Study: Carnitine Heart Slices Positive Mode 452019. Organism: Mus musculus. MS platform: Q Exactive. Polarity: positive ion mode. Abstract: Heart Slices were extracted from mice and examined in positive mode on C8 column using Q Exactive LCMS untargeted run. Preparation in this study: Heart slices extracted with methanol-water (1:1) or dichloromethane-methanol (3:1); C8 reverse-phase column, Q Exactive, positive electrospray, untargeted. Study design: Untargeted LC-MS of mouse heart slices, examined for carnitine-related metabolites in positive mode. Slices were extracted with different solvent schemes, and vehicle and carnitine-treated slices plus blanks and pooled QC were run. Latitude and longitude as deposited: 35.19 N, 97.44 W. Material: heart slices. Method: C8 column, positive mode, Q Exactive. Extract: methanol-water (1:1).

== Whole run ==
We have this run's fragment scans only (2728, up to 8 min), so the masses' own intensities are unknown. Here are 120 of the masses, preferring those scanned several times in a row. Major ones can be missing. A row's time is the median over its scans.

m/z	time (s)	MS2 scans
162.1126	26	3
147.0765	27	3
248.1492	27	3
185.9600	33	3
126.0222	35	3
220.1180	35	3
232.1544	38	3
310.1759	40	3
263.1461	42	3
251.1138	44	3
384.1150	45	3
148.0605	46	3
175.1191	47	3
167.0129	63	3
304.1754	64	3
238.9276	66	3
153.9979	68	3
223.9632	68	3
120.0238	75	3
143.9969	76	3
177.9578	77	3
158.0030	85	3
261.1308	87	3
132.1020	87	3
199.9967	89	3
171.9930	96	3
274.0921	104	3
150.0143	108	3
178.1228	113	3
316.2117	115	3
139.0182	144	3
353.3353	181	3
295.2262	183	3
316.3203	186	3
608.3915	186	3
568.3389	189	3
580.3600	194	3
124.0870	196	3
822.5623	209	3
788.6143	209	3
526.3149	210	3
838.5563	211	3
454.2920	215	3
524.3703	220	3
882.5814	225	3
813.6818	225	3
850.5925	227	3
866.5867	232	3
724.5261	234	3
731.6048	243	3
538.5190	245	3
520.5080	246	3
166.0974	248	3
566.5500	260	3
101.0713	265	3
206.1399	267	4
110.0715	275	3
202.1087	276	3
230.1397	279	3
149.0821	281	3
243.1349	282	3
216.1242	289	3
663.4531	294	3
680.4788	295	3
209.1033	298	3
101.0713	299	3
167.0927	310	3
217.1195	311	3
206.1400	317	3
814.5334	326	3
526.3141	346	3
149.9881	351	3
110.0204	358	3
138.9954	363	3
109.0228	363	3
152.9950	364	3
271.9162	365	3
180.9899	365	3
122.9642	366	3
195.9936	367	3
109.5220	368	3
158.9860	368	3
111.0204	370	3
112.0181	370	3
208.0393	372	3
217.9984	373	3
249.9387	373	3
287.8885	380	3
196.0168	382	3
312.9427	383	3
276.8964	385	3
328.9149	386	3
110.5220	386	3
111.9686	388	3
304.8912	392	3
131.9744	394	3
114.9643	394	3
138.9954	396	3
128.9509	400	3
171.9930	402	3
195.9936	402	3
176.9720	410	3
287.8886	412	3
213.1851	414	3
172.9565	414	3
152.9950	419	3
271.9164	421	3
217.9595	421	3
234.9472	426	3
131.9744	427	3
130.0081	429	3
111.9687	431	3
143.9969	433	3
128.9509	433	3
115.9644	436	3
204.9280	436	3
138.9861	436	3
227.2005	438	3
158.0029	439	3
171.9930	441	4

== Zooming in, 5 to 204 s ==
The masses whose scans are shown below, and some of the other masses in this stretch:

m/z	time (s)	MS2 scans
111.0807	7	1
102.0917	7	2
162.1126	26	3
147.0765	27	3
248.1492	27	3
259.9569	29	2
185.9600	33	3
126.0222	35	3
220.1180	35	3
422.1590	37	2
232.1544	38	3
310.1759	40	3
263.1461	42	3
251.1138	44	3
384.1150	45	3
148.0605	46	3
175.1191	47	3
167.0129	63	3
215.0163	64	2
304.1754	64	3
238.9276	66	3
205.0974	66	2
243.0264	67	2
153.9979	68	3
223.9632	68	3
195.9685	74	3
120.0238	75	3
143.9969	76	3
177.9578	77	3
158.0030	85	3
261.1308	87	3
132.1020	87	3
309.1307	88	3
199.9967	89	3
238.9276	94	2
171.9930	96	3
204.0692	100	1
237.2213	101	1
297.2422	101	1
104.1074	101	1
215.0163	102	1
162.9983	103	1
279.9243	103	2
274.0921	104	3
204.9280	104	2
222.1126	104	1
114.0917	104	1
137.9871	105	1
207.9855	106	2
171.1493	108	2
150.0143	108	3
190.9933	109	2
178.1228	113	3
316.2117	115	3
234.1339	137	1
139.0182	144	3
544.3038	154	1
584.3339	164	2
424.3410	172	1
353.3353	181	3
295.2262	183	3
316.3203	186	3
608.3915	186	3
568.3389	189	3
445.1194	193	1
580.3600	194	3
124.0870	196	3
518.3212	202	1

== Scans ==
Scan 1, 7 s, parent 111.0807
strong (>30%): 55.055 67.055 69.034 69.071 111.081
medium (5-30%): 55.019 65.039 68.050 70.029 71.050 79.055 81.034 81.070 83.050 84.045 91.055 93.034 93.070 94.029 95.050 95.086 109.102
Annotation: The ion is C7H11O+. Possibly formed in the source.
Assigned peaks: 111.081 precursor; 95.050 C6H7O+ (loss of CH4); 93.070 C7H9+ (loss of H2O); 83.050 C5H7O+ (loss of C2H4); 81.070 C6H9+ (loss of CH2O); 81.034 C5H5O+ (loss of C2H6); 79.055 C6H7+ (loss of CH4O); 71.050 C4H7O+ (loss of C3H4); 69.071 C5H9+ (loss of C2H2O); 69.034 C4H5O+ (loss of C3H6); 67.055 C5H7+ (loss of C2H4O); 65.039 C5H5+ (loss of C2H6O); 55.055 C4H7+ (loss of C3H4O); 55.019 C3H3O+ (loss of C4H8)

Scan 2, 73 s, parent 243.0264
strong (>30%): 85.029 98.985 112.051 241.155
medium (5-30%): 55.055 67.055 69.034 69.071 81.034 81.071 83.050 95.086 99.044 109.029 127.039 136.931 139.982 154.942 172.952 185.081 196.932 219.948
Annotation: The ion is C6H12O8P+. This ion alone may not settle the call.
Assigned peaks: 127.039 C6H7O3+; 109.029 C6H5O2+; 99.044 C5H7O2+; 98.985 H4O4P+; 85.029 C4H5O2+; 83.050 C5H7O+; 81.034 C5H5O+; 69.071 C5H9+; 69.034 C4H5O+; 67.055 C5H7+; 55.055 C4H7+

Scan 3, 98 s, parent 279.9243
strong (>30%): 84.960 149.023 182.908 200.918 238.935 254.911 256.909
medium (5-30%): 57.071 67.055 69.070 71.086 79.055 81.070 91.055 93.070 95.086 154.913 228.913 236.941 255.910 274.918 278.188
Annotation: Low-mass fragments fit 79.055 C6H7+, 71.086 C5H11+, 69.070 C5H9+, 67.055 C5H7+, 57.071 C4H9+.

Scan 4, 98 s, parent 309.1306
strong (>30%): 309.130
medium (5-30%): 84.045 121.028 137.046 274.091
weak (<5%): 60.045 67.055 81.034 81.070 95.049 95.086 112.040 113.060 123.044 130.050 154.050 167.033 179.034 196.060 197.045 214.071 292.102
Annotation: Best ion formula, uncertain: C11H21N2O8+.
Assigned peaks: 309.130 precursor; 292.102 C11H18NO8+ (loss of NH3); 214.071 C9H12NO5+; 197.045 C9H9O5+; 196.060 C9H10NO4+; 179.034 C9H7O4+; 154.050 C7H8NO3+; 137.046 C4H9O5+; 130.050 C5H8NO3+; 123.044 C7H7O2+; 121.028 C7H5O2+; 113.060 C6H9O2+; 112.040 C5H6NO2+; 95.086 C7H11+; 95.049 C6H7O+; 84.045 C4H6NO+; 81.070 C6H9+; 81.034 C5H5O+; 67.055 C5H7+; 60.045 C2H6NO+
Ranked candidates: 5-N-Acetyl-2-deoxy-2,3-didehydro-neuraminic acid, CC(=O)NC1C(O)C=C(C(=O)O)OC1C(O)C(O)CO as [M+NH4]+, p=9%; CC(=O)NC1C(O)CC(O)(C(=O)O)OC1C(O)C(O)CN as [M+H]+, p=7%; other, p=84%

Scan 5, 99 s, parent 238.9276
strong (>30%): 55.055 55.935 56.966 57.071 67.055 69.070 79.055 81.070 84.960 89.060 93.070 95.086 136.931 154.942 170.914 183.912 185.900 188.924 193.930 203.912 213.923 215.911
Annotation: Reads as inorganic or metal-containing ion. A better scan would help confirm this.

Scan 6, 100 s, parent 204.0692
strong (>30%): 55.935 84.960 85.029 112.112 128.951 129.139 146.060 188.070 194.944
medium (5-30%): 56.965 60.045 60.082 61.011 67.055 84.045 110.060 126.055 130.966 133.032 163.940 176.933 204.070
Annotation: Low-mass fragments fit 112.112 C7H14N+, 110.060 C6H8NO+, 85.029 C4H5O2+, 84.045 C4H6NO+, 67.055 C5H7+, 60.082 C3H10N+, 60.045 C2H6NO+. Commonly read as 85.029 (the acylcarnitine marker), 84.045 (glutamate or glutamine fragment), though other structures fit.

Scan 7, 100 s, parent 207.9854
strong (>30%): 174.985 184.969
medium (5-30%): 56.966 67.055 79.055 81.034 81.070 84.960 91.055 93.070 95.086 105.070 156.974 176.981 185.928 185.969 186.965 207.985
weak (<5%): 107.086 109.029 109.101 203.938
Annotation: Unknown.

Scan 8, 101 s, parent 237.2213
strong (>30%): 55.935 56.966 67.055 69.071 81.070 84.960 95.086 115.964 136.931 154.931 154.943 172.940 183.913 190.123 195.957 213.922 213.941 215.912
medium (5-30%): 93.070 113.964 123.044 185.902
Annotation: Best ion formula, uncertain: C16H29O+. Much of the strong signal is not assigned to this ion.

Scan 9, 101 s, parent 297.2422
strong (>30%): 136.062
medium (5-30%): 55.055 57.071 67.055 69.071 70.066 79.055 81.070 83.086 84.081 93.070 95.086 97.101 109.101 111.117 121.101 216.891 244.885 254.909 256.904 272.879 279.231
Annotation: The ion is C18H33O3+. Much of the strong signal is not assigned to this ion.

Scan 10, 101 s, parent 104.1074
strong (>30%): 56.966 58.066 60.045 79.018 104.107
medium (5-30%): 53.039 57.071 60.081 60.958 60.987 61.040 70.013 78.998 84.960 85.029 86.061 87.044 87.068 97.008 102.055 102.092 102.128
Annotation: Best ion formula, uncertain: C5H14NO+.

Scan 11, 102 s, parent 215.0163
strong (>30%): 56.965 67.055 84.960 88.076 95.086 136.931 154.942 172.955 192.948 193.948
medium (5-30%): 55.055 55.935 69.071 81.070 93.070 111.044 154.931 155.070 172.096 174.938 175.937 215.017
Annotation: Unknown.

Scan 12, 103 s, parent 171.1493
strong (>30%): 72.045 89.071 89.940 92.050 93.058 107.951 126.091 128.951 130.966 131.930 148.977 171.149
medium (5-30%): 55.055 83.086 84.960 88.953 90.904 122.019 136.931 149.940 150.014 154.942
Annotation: Best ion formula, uncertain: C9H19N2O+. A better scan would help confirm this.

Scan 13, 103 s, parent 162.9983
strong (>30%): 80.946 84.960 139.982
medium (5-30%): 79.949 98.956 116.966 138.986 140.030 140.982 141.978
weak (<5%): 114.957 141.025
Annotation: Reads as inorganic or metal-containing ion.

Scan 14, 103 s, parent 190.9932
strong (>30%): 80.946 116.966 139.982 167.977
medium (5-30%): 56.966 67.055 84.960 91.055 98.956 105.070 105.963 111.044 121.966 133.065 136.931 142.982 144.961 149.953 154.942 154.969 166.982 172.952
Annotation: Reads as inorganic or metal-containing ion.

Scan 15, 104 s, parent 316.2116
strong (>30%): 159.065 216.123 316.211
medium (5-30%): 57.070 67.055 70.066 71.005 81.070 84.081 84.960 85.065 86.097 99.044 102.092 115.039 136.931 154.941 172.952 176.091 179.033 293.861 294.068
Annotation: Ion C16H30NO5+, likely [M+H]+ of C16H29NO5; structure open.
Assigned peaks: 316.211 precursor; 216.123 C10H18NO4+; 159.065 C7H11O4+; 115.039 C5H7O3+; 102.092 C5H12NO+; 99.044 C5H7O2+; 86.097 C5H12N+; 85.065 C5H9O+; 84.081 C5H10N+; 81.070 C6H9+; 70.066 C4H8N+; 67.055 C5H7+; 57.070 C4H9+
Ranked candidates for C16H29NO5 [M+H]+: COC(=O)CCC(=O)OCCN1C(C)(C)CC(O)CC1(C)C, p=39%; C=C(CC(=O)OC)OOCCN1C(C)(C)CC(O)CC1(C)C, p=23%; other, p=38%

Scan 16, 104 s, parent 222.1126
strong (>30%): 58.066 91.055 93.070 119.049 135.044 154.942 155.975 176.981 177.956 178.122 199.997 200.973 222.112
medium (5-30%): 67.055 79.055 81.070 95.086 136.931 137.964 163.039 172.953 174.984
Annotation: The ion is C12H16NO3+. A better scan would help confirm this.

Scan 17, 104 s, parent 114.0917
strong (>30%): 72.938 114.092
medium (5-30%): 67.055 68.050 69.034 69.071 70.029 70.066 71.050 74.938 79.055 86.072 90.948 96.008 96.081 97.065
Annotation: Ion C6H12NO+, likely [M+H]+ of C6H11NO; structure open.

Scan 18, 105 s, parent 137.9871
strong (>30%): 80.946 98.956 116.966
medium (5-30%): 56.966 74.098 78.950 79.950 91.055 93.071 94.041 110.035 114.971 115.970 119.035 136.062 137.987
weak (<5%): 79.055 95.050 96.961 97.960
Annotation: Reads as inorganic or metal-containing ion. A better scan would help confirm this.

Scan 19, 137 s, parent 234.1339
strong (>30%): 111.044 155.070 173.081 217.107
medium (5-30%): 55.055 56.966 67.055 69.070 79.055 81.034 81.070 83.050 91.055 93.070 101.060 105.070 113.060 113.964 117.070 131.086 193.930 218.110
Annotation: The ion is best explained as C10H20NO5+.
Assigned peaks: 217.107 C10H17O5+ (loss of NH3); 173.081 C8H13O4+ (loss of C2H7NO); 155.070 C8H11O3+; 117.070 C9H9+; 113.060 C6H9O2+; 111.044 C6H7O2+; 105.070 C8H9+; 101.060 C5H9O2+; 93.070 C7H9+; 91.055 C7H7+; 83.050 C5H7O+; 81.070 C6H9+; 81.034 C5H5O+; 79.055 C6H7+; 69.070 C5H9+; 67.055 C5H7+; 55.055 C4H7+

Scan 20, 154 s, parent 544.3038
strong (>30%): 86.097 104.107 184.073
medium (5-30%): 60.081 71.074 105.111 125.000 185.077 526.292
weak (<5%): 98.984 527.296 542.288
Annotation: Formula only (level 4): C27H46NO8P, [M+H]+.
Assigned peaks: 526.292 C27H45NO7P+ (loss of H2O); 184.073 C5H15NO4P+; 125.000 C2H6O4P+; 104.107 C5H14NO+; 98.984 H4O4P+; 86.097 C5H12N+; 60.081 C3H10N+

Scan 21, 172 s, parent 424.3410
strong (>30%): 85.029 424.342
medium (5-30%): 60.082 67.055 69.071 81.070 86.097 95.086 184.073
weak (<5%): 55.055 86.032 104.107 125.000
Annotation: CAR 18:2, C25H45NO4, [M+H]+; acylcarnitine by its class-specific fragments.
Assigned peaks: 424.342 precursor; 104.107 C5H14NO+; 95.086 C7H11+; 86.097 C5H12N+; 85.029 C4H5O2+; 81.070 C6H9+; 69.071 C5H9+; 67.055 C5H7+; 60.082 C3H10N+; 55.055 C4H7+

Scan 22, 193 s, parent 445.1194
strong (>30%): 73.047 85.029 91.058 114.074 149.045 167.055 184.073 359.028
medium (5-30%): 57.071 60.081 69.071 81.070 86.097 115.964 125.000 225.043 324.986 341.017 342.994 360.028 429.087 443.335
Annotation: Low-mass fragments fit 86.097 C5H12N+, 85.029 C4H5O2+, 81.070 C6H9+, 69.071 C5H9+, 60.081 C3H10N+, 57.071 C4H9+. Commonly read as 85.029 (the acylcarnitine marker), though other structures fit.

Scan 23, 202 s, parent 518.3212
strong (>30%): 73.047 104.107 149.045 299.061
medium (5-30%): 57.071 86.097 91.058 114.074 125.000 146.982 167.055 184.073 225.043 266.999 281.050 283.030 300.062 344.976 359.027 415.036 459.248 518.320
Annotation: Precursor loses C3H9N to 459.248. Low-mass fragments fit 104.107 C5H14NO+, 86.097 C5H12N+, 57.071 C4H9+. Commonly read as 104.107 (choline), though other structures fit.

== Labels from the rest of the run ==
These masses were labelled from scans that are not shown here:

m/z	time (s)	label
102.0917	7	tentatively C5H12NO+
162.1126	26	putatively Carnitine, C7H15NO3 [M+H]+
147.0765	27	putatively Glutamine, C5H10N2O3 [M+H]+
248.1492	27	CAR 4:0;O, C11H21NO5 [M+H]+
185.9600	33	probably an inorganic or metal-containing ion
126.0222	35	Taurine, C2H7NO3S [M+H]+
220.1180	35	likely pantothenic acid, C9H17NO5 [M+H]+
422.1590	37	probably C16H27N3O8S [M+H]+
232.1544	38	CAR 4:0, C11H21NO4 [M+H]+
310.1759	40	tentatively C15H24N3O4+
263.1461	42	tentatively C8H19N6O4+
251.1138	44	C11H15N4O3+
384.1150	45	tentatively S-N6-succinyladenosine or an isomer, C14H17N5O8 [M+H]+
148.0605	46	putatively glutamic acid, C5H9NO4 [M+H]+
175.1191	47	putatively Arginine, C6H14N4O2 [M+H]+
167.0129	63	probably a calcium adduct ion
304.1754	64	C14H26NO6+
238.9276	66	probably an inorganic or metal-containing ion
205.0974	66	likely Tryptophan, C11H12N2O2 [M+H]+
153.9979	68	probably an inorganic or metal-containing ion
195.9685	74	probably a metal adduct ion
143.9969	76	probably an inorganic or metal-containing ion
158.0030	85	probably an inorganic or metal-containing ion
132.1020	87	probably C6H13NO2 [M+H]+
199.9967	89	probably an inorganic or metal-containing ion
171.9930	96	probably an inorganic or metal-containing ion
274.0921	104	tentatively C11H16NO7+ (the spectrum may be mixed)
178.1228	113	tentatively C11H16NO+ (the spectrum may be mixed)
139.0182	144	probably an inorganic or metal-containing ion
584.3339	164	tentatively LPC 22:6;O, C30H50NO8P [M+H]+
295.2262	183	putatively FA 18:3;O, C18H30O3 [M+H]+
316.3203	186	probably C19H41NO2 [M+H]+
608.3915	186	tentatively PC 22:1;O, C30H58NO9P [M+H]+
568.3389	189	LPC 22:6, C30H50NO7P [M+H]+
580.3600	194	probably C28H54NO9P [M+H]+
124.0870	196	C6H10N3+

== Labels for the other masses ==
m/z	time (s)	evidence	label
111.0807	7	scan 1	C7H11O+
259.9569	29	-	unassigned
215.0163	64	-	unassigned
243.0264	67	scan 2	probably C6H12O8P+
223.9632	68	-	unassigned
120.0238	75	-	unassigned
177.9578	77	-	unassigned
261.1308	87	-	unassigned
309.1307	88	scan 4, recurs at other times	tentatively C11H21N2O8+ (perhaps background, or a peak's tail)
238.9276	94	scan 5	probably an inorganic or metal-containing ion
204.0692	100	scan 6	unassigned
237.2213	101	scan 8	tentatively C16H29O+ (the spectrum may be mixed)
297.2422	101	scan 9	probably C18H33O3+ (the spectrum may be mixed)
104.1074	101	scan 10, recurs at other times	tentatively C5H14NO+ (perhaps background, or a peak's tail)
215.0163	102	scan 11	unassigned
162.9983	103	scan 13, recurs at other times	probably an inorganic or metal-containing ion (perhaps background, or a peak's tail)
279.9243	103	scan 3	unassigned
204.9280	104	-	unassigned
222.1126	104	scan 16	probably C12H16NO3+
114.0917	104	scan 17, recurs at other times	probably C6H11NO [M+H]+ (perhaps background, or a peak's tail)
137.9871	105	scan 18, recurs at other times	probably an inorganic or metal-containing ion (perhaps background, or a peak's tail)
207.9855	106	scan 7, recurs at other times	unassigned (perhaps background, or a peak's tail)
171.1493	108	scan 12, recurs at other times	tentatively C9H19N2O+ (perhaps background, or a peak's tail)
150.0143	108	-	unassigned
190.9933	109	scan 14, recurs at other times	probably an inorganic or metal-containing ion (perhaps background, or a peak's tail)
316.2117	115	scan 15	probably C16H29NO5 [M+H]+
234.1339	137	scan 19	C10H20NO5+
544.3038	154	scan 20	probably C27H46NO8P [M+H]+
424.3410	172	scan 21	CAR 18:2, C25H45NO4 [M+H]+
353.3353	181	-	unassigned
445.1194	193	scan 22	unassigned
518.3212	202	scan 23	unassigned